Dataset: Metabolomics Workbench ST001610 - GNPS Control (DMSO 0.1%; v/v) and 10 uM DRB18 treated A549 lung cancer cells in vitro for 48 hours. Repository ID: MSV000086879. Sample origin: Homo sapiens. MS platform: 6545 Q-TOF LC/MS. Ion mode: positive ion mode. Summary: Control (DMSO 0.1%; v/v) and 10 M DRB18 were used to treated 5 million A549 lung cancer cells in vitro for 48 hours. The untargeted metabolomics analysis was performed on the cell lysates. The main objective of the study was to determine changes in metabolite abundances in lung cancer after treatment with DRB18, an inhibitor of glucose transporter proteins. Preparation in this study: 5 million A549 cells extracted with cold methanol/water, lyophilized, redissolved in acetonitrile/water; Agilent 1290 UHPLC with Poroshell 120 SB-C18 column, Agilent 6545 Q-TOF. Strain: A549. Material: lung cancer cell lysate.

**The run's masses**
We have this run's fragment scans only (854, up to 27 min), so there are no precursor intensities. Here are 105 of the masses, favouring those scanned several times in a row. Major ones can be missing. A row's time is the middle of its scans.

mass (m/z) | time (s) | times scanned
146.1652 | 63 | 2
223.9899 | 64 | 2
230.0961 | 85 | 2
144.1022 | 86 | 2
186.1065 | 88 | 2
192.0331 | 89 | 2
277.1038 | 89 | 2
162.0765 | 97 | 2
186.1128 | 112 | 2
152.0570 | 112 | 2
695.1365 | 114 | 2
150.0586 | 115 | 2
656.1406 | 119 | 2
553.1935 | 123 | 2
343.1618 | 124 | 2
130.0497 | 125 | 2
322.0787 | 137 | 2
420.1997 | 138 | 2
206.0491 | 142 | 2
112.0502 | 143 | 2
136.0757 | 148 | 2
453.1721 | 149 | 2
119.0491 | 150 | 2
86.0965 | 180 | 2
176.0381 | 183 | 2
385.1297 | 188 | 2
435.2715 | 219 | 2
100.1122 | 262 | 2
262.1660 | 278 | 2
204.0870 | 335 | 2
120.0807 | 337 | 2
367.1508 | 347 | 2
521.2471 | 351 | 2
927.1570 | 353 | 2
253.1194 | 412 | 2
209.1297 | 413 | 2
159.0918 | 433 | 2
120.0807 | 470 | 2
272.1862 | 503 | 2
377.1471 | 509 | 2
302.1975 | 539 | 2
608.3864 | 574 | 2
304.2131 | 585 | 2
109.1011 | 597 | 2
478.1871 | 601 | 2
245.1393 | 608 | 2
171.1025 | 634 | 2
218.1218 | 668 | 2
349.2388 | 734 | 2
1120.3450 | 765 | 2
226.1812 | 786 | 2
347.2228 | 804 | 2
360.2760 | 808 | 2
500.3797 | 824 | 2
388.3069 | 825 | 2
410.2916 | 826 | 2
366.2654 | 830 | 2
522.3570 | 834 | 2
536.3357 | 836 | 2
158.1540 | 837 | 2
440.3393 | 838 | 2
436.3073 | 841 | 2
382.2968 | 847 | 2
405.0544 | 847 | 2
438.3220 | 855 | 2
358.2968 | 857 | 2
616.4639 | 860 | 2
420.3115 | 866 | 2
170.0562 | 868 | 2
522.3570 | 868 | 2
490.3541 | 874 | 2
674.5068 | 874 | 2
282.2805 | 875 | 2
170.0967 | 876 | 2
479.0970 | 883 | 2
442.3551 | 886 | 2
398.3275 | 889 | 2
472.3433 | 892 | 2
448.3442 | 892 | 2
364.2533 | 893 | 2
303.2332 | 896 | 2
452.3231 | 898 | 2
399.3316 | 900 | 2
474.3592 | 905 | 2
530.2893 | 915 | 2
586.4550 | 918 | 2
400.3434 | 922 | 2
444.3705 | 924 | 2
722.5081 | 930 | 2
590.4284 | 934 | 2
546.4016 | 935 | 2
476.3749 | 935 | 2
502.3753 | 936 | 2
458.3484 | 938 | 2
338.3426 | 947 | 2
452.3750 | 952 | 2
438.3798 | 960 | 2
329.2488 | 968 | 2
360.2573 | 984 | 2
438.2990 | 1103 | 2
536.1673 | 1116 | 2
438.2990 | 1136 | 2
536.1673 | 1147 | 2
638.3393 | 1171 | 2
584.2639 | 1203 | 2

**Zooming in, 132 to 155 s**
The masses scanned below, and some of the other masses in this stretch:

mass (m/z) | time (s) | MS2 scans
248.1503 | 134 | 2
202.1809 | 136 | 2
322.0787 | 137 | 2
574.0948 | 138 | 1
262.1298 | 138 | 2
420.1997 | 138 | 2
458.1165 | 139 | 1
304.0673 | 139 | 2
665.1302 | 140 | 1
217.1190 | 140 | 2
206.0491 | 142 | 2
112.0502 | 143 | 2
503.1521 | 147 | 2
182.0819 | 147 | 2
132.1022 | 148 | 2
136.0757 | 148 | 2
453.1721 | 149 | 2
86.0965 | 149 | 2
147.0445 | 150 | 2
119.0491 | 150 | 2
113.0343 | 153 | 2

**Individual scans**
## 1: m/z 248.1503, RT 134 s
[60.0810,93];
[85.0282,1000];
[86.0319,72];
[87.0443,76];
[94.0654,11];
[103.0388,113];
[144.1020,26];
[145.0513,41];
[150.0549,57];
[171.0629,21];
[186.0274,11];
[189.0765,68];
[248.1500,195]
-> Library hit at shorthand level: CAR 4:0;O | C11H21NO5 | [M+H]+.
Peaks:
- 60.0810 = C3H10N+ loss of C8H12O5
- 85.0282 = C4H5O2+ loss of C7H17NO3
- 103.0388 = C4H7O3+ loss of C7H15NO2
- 144.1020 = C7H14NO2+ loss of C4H8O3
- 189.0765 = C8H13O5+ loss of C3H9N
- 248.1500 = C11H22NO5+ precursor

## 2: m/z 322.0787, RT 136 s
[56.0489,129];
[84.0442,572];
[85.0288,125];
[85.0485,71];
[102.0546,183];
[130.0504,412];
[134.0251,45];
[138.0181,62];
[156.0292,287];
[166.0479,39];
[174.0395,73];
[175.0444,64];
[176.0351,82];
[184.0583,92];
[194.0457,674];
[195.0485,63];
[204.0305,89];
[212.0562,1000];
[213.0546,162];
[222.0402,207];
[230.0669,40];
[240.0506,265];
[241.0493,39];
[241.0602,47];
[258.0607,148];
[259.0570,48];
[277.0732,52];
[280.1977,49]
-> C11H16NO10+; most likely C11H15NO10 as [M+H]+. No structure assigned. Confidence 0.98.
Peaks:
- 56.0489 = C3H6N+
- 84.0442 = C4H6NO+
- 85.0288 = C4H5O2+
- 102.0546 = C4H8NO2+
- 130.0504 = C5H8NO3+ loss of C6H8O7
- 138.0181 = C6H4NO3+ loss of C5H12O7
- 156.0292 = C6H6NO4+ loss of C5H10O6
- 174.0395 = C6H8NO5+ loss of C5H8O5
- 176.0351 = C9H6NO3+
- 194.0457 = C9H8NO4+
- 212.0562 = C9H10NO5+ loss of C2H6O5
- 222.0402 = C10H8NO5+
- 230.0669 = C9H12NO6+ loss of C2H4O4
- 240.0506 = C10H10NO6+
- 258.0607 = C10H12NO7+ loss of CH2O2 + H2O

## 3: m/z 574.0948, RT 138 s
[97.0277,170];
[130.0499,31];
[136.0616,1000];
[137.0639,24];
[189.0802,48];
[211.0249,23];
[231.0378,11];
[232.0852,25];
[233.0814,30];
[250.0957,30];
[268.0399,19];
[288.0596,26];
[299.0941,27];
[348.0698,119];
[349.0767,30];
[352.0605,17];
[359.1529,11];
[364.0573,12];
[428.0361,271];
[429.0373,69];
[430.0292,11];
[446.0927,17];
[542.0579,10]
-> C16H26N5O14P2+; most likely C16H25N5O14P2 as [M+H]+. No structure assigned. Confidence 0.97. Class: Purine nucleotides.
Peaks:
- 97.0277 = C5H5O2+
- 136.0616 = C5H6N5+
- 189.0802 = C5H19O3P2+
- 428.0361 = C10H16N5O10P2+ loss of C6H10O4
Ranked candidates for C16H25N5O14P2 [M+H]+:
- CC1OC(OP(=O)(O)OP(=O)(O)OCC2OC(n3cnc4c(N)ncnc43)C(O)C2O)C(O)C(O)C1O 17%
- CC(OP(=O)(OCC1OC(n2cnc3c(N)ncnc32)C(O)C1O)OP(=O)(O)O)C(O)C(O)C(O)C=O 4%
- not listed 79%

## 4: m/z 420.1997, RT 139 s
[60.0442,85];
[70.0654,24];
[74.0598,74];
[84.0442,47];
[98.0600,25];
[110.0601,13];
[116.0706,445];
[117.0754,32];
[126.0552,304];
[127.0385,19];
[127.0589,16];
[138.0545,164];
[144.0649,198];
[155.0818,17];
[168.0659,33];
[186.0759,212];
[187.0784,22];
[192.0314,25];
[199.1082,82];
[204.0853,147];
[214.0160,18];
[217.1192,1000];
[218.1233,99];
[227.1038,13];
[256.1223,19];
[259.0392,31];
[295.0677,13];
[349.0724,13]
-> C17H30N3O9+; most likely C17H29N3O9 as [M+H]+. No structure assigned. Confidence 1.00.
Peaks:
- 60.0442 = C2H6NO+
- 74.0598 = C3H8NO+
- 84.0442 = C4H6NO+
- 116.0706 = C5H10NO2+
- 126.0552 = C6H8NO2+
- 138.0545 = C7H8NO2+
- 144.0649 = C6H10NO3+
- 186.0759 = C8H12NO4+
- 199.1082 = C9H15N2O3+
- 204.0853 = C8H14NO5+
- 217.1192 = C9H17N2O4+
Ranked candidates for C17H29N3O9 [M+H]+:
- CC(=O)NC1C(OC(C)C(N)C(=O)N2CCCC2C(=O)O)OC(CO)C(O)C1O (in silico) 20%
- not listed 80%

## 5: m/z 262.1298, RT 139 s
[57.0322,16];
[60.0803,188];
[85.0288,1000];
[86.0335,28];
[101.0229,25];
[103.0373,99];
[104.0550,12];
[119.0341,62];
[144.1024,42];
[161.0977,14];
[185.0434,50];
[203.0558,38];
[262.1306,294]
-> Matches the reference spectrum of CAR 4:1;O2: C11H19NO6, ion [M+H]+.
Peaks:
- 60.0803 = C3H10N+
- 85.0288 = C4H5O2+ loss of C7H15NO4
- 101.0229 = C4H5O3+ loss of C7H15NO3
- 144.1024 = C7H14NO2+ loss of C4H6O4
- 185.0434 = C8H9O5+
- 203.0558 = C8H11O6+ loss of C3H9N
- 262.1306 = C11H20NO6+ precursor

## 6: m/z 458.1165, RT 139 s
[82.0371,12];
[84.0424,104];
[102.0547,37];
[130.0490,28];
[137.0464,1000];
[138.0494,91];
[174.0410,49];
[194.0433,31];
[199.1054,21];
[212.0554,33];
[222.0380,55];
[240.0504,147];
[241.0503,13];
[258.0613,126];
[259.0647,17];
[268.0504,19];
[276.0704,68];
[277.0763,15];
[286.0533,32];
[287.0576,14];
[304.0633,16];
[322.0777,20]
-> C16H20N5O11+; most likely C16H19N5O11 as [M+H]+. No structure assigned. Confidence 0.77.
Peaks:
- 137.0464 = C5H5N4O+
- 174.0410 = C7H4N5O+

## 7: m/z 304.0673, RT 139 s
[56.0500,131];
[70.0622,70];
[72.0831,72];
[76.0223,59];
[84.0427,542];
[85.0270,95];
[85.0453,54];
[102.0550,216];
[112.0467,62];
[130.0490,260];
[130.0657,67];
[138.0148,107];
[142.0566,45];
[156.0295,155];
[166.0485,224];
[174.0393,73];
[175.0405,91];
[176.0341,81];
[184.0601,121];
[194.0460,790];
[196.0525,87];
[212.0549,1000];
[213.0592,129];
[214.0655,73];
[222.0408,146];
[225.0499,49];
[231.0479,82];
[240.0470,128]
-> Elutes with scan 2, and the two masses fit one molecule, C11H15NO10, as [M+H]+ there and [M+H-H2O]+ here. So this ion is probably C11H14NO9+.
Peaks:
- 56.0500 = C3H6N+
- 102.0550 = C4H8NO2+
- 130.0490 = C5H8NO3+ loss of C6H6O6
- 130.0657 = C9H8N+ loss of C2H6O9
- 156.0295 = C6H6NO4+ loss of C5H8O5
- 166.0485 = C8H8NO3+ loss of C3H6O6
- 174.0393 = C6H8NO5+ loss of C5H6O4
- 176.0341 = C9H6NO3+
- 184.0601 = C8H10NO4+ loss of C3H4O5
- 212.0549 = C9H10NO5+ loss of C2H4O4
- 222.0408 = C10H8NO5+
- 231.0479 = C9H11O7+ loss of C2H3NO2
Ranked candidates:
- O=C(O)CCC(C(=O)O)N1C(=O)CC(O)(CC(=O)O)C1=O as [M+H]+ 17%
- O=C(O)CCC(NC(=O)CC(O)(CC(=O)O)C(=O)O)C(=O)O as [M+H-H2O]+ 7%
- not listed 76%

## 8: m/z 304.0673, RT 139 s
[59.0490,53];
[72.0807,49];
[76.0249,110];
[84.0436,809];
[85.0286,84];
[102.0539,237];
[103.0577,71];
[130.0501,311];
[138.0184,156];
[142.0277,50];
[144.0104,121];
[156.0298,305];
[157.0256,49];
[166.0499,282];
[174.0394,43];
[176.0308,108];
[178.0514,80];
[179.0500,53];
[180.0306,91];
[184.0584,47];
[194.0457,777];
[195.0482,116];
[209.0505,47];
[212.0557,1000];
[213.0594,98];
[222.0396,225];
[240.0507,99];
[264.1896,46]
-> Comes out with scan 2, and the two masses fit one molecule, C11H15NO10, as [M+H]+ there and [M+H-H2O]+ here. The ion is then C11H14NO9+.
Peaks:
- 59.0490 = C3H7O+
- 72.0807 = C4H10N+
- 84.0436 = C4H6NO+
- 85.0286 = C4H5O2+
- 102.0539 = C4H8NO2+
- 130.0501 = C5H8NO3+ loss of C6H6O6
- 138.0184 = C6H4NO3+ loss of C5H10O6
- 156.0298 = C6H6NO4+ loss of C5H8O5
- 166.0499 = C8H8NO3+ loss of C3H6O6
- 174.0394 = C6H8NO5+ loss of C5H6O4
- 194.0457 = C9H8NO4+ loss of C2H6O5
- 212.0557 = C9H10NO5+ loss of C2H4O4
- 222.0396 = C10H8NO5+
- 240.0507 = C10H10NO6+ loss of CH2O2 + H2O
Ranked candidates:
- O=C(O)CCC(C(=O)O)N1C(=O)CC(O)(CC(=O)O)C1=O as [M+H]+ 17%
- O=C(O)CCC(NC(=O)CC(O)(CC(=O)O)C(=O)O)C(=O)O as [M+H-H2O]+ 7%
- not listed 76%

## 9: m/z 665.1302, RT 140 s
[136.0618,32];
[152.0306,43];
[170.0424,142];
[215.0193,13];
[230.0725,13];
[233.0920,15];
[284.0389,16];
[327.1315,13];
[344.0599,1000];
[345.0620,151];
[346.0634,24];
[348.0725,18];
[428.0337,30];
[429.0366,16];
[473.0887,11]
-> Elutes with scan 2, and the two masses fit one molecule, C11H15NO10, as [M+H]+ there and [2M+Na]+ here. So this ion is probably C22H30N2NaO20+.
Peaks:
- 152.0306 = C5H7NNaO3+
- 170.0424 = C5H9NNaO4+

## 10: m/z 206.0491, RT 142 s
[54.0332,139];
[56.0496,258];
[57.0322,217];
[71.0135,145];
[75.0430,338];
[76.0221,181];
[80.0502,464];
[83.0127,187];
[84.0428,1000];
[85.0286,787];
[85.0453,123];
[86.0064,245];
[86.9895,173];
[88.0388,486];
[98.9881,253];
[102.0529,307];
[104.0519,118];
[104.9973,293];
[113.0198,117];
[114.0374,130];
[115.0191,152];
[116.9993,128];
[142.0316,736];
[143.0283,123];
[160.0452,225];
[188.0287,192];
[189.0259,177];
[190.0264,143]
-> C7H12NO4S+; most likely C7H11NO4S as [M+H]+. No structure assigned. Confidence 0.91.
Peaks:
- 54.0332 = C3H4N+ loss of C4H8O4S
- 56.0496 = C3H6N+ loss of C4H6O4S
- 71.0135 = C3H3O2+ loss of C4H9NO2S
- 75.0430 = C3H7O2+ loss of C4H5NO2S
- 76.0221 = C2H6NS+ loss of C5H6O4
- 80.0502 = C5H6N+ loss of C2H6O4S
- 83.0127 = C4H3O2+ loss of C3H9NO2S
- 85.0286 = C4H5O2+ loss of C3H7NO2S
- 86.0064 = C3H4NS+ loss of C4H8O4
- 86.9895 = C3H3OS+ loss of C4H9NO3
- 88.0388 = C3H6NO2+ loss of C4H6O2S
- 104.0519 = C4H10NS+ loss of C3H2O4
- 114.0374 = C5H8NS+ loss of C2H4O4
- 116.9993 = C4H5O2S+ loss of C3H7NO2
- 142.0316 = C6H8NOS+ loss of CH2O2 + H2O
Ranked candidates for C7H11NO4S [M+H]+:
- O=C(O)CCC1NC(C(=O)O)CS1 (in silico) 14%
- CC(C(=O)O)C1NC(C(=O)O)CS1 (in silico) 5%
- not listed 81%

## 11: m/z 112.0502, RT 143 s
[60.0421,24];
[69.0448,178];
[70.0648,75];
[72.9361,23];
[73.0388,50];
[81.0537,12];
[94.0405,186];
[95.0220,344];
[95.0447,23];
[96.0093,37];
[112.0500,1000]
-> Composition C4H6N3O+; not identified further. This scan alone may not settle the call.

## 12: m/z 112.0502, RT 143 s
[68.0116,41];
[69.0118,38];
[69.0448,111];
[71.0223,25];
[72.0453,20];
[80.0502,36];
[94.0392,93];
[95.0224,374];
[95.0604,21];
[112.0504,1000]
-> [M+H]+, C4H5N3O, N=c1ccnc(O)[nH]1, Cytosine [level 2] A positional isomer or stereoisomer could give the same spectrum.
Peaks:
- 69.0448 = C3H5N2+ loss of HNCO
- 94.0392 = C4H4N3+ loss of H2O
- 112.0504 = C4H6N3O+ precursor

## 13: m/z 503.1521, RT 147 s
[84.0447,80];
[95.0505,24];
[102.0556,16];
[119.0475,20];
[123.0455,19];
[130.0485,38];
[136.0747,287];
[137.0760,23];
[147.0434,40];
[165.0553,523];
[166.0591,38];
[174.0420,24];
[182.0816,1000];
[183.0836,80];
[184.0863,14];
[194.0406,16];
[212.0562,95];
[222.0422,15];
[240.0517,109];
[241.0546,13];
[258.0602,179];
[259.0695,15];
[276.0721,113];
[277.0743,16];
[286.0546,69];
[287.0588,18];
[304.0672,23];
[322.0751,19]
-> Best ion formula, uncertain: C20H27N2O13+. Confidence 0.58.
Peaks:
- 84.0447 = C4H6NO+
- 136.0747 = C8H10NO+
- 147.0434 = C9H7O2+
- 165.0553 = C9H9O3+
- 182.0816 = C9H12NO3+
- 212.0562 = C9H10NO5+
- 240.0517 = C13H8N2O3+•
- 258.0602 = C10H12NO7+
- 276.0721 = C10H14NO8+
- 286.0546 = C11H12NO8+
Ranked candidates for C20H26N2O13 [M+H]+:
- O=C(O)CCC(NC(=O)C(O)C(O)C(O)C(O)C(=O)O)C(=O)NC(Cc1ccc(O)cc1)C(=O)O (in silico) 13%
- not listed 87%

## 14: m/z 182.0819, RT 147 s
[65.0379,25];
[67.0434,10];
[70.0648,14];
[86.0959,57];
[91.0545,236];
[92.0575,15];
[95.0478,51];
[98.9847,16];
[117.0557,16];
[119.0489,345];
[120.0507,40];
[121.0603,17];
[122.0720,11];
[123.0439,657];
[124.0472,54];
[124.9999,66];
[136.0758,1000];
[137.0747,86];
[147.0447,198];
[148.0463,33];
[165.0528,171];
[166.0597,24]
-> Tyrosine, C9H11NO3, [M+H]+, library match (level 2). SMILES NC(Cc1ccc(O)cc1)C(=O)O.
Peaks:
- 91.0545 = C7H7+ loss of C2H5NO3
- 119.0489 = C8H7O+ loss of CH5NO2
- 123.0439 = C7H7O2+ loss of C2H5NO
- 136.0758 = C8H10NO+ loss of CH2O2
- 147.0447 = C9H7O2+ loss of H2O + NH3

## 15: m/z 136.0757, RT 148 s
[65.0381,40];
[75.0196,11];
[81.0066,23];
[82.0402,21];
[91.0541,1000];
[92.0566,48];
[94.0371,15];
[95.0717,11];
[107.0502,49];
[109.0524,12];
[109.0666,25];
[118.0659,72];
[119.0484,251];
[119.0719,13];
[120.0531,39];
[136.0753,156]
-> Composition C8H10NO+; not identified further. May be an in-source fragment. Confidence 1.00.
Peaks:
- 65.0381 = C5H5+ loss of C3H5NO
- 91.0541 = C7H7+ loss of CH3NO
- 118.0659 = C8H8N+ loss of H2O
- 119.0484 = C8H7O+ loss of NH3
- 136.0753 = C8H10NO+ precursor

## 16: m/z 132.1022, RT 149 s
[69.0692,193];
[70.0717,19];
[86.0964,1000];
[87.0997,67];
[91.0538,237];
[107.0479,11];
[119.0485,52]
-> [M+H]+ of C6H13NO2; a weak lead is Leucine, CC(C)CC(N)C(=O)O or something close to it. Confidence 0.59.
Peaks:
- 69.0692 = C5H9+ loss of CH5NO2
- 86.0964 = C5H12N+ loss of CH2O2

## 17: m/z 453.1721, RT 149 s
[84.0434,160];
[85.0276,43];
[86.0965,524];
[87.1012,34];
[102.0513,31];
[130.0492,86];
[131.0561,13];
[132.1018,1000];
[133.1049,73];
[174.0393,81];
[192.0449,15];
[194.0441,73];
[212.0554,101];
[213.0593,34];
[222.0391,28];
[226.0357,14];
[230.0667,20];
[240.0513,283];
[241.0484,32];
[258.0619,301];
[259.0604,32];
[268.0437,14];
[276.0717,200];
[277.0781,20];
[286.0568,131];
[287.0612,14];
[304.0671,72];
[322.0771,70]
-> Best ion formula, uncertain: C17H29N2O12+. Confidence 0.70. Class: Carboxylic acids and derivatives.
Peaks:
- 84.0434 = C4H6NO+
- 85.0276 = C4H5O2+
- 86.0965 = C5H12N+
- 130.0492 = C5H8NO3+
- 132.1018 = C6H14NO2+
- 174.0393 = C6H8NO5+
- 194.0441 = C9H8NO4+
- 212.0554 = C9H10NO5+
- 240.0513 = C10H10NO6+
- 258.0619 = C10H12NO7+ loss of C7H17NO5
- 276.0717 = C10H14NO8+ loss of C7H15NO4
- 304.0671 = C11H14NO9+ loss of C6H15NO3
- 322.0771 = C11H16NO10+ loss of C6H13NO2

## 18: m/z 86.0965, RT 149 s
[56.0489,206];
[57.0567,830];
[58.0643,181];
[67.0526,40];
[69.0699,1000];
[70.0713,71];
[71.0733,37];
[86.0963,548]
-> Composition C5H12N+; not identified further. Confidence 1.00.
Peaks:
- 56.0489 = C3H6N+ loss of C2H6
- 58.0643 = C3H8N+ loss of C2H4
- 69.0699 = C5H9+ loss of NH3
- 86.0963 = C5H12N+ precursor

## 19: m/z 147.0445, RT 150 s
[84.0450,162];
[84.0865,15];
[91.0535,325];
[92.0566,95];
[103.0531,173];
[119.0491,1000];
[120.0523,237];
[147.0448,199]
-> Composition C9H7O2+; not identified further. May be an in-source fragment. Confidence 1.00.
Peaks:
- 91.0535 = C7H7+ loss of C2O2
- 103.0531 = C8H7+ loss of CO2
- 119.0491 = C8H7O+ loss of CO
- 147.0448 = C9H7O2+ precursor

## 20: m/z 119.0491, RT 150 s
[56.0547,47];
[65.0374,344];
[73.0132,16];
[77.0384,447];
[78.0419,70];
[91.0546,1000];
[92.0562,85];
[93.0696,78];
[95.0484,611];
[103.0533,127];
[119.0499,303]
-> Composition C8H7O+; not identified further. May be an in-source fragment. Confidence 0.91.
Peaks:
- 65.0374 = C5H5+ loss of C3H2O
- 77.0384 = C6H5+ loss of C2H2O
- 91.0546 = C7H7+ loss of CO
- 119.0499 = C8H7O+ precursor

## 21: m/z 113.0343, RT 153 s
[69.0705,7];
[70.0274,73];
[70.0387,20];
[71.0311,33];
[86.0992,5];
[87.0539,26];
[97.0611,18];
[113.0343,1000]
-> Best ion formula, uncertain: C4H5N2O2+. This scan alone may not settle the call.

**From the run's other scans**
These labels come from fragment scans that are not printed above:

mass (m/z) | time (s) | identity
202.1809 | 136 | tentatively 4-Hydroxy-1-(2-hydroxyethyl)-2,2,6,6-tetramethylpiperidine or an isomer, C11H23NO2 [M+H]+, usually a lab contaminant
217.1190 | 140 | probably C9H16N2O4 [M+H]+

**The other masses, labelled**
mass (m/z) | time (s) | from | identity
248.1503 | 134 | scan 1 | putatively CAR 4:0;O, C11H21NO5 [M+H]+
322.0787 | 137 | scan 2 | probably C11H15NO10 [M+H]+
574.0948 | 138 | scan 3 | probably C16H25N5O14P2 [M+H]+
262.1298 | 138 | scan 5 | putatively CAR 4:1;O2, C11H19NO6 [M+H]+
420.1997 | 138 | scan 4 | probably C17H29N3O9 [M+H]+
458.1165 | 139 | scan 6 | probably C16H19N5O11 [M+H]+
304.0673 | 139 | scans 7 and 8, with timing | probably [M+H-H2O]+ of the molecule that gives 322.0787 (C11H15NO10)
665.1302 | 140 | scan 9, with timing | probably [2M+Na]+ of the molecule that gives 322.0787 (C11H15NO10)
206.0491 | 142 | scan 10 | probably C7H11NO4S [M+H]+
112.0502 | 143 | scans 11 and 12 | putatively Cytosine, C4H5N3O [M+H]+
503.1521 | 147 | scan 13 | tentatively C20H27N2O13+
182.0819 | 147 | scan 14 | putatively Tyrosine, C9H11NO3 [M+H]+
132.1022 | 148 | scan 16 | tentatively Leucine or an isomer, C6H13NO2 [M+H]+
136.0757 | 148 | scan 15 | C8H10NO+
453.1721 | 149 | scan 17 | tentatively C17H29N2O12+
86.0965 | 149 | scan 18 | C5H12N+
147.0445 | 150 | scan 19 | C9H7O2+
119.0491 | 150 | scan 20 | C8H7O+
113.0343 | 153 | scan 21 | tentatively C4H5N2O2+

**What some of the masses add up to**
- At 137 s, 3 masses probably come from one molecule, C11H15NO10: 322.0787 [M+H]+, 304.0673 [M+H-H2O]+ and 665.1302 [2M+Na]+.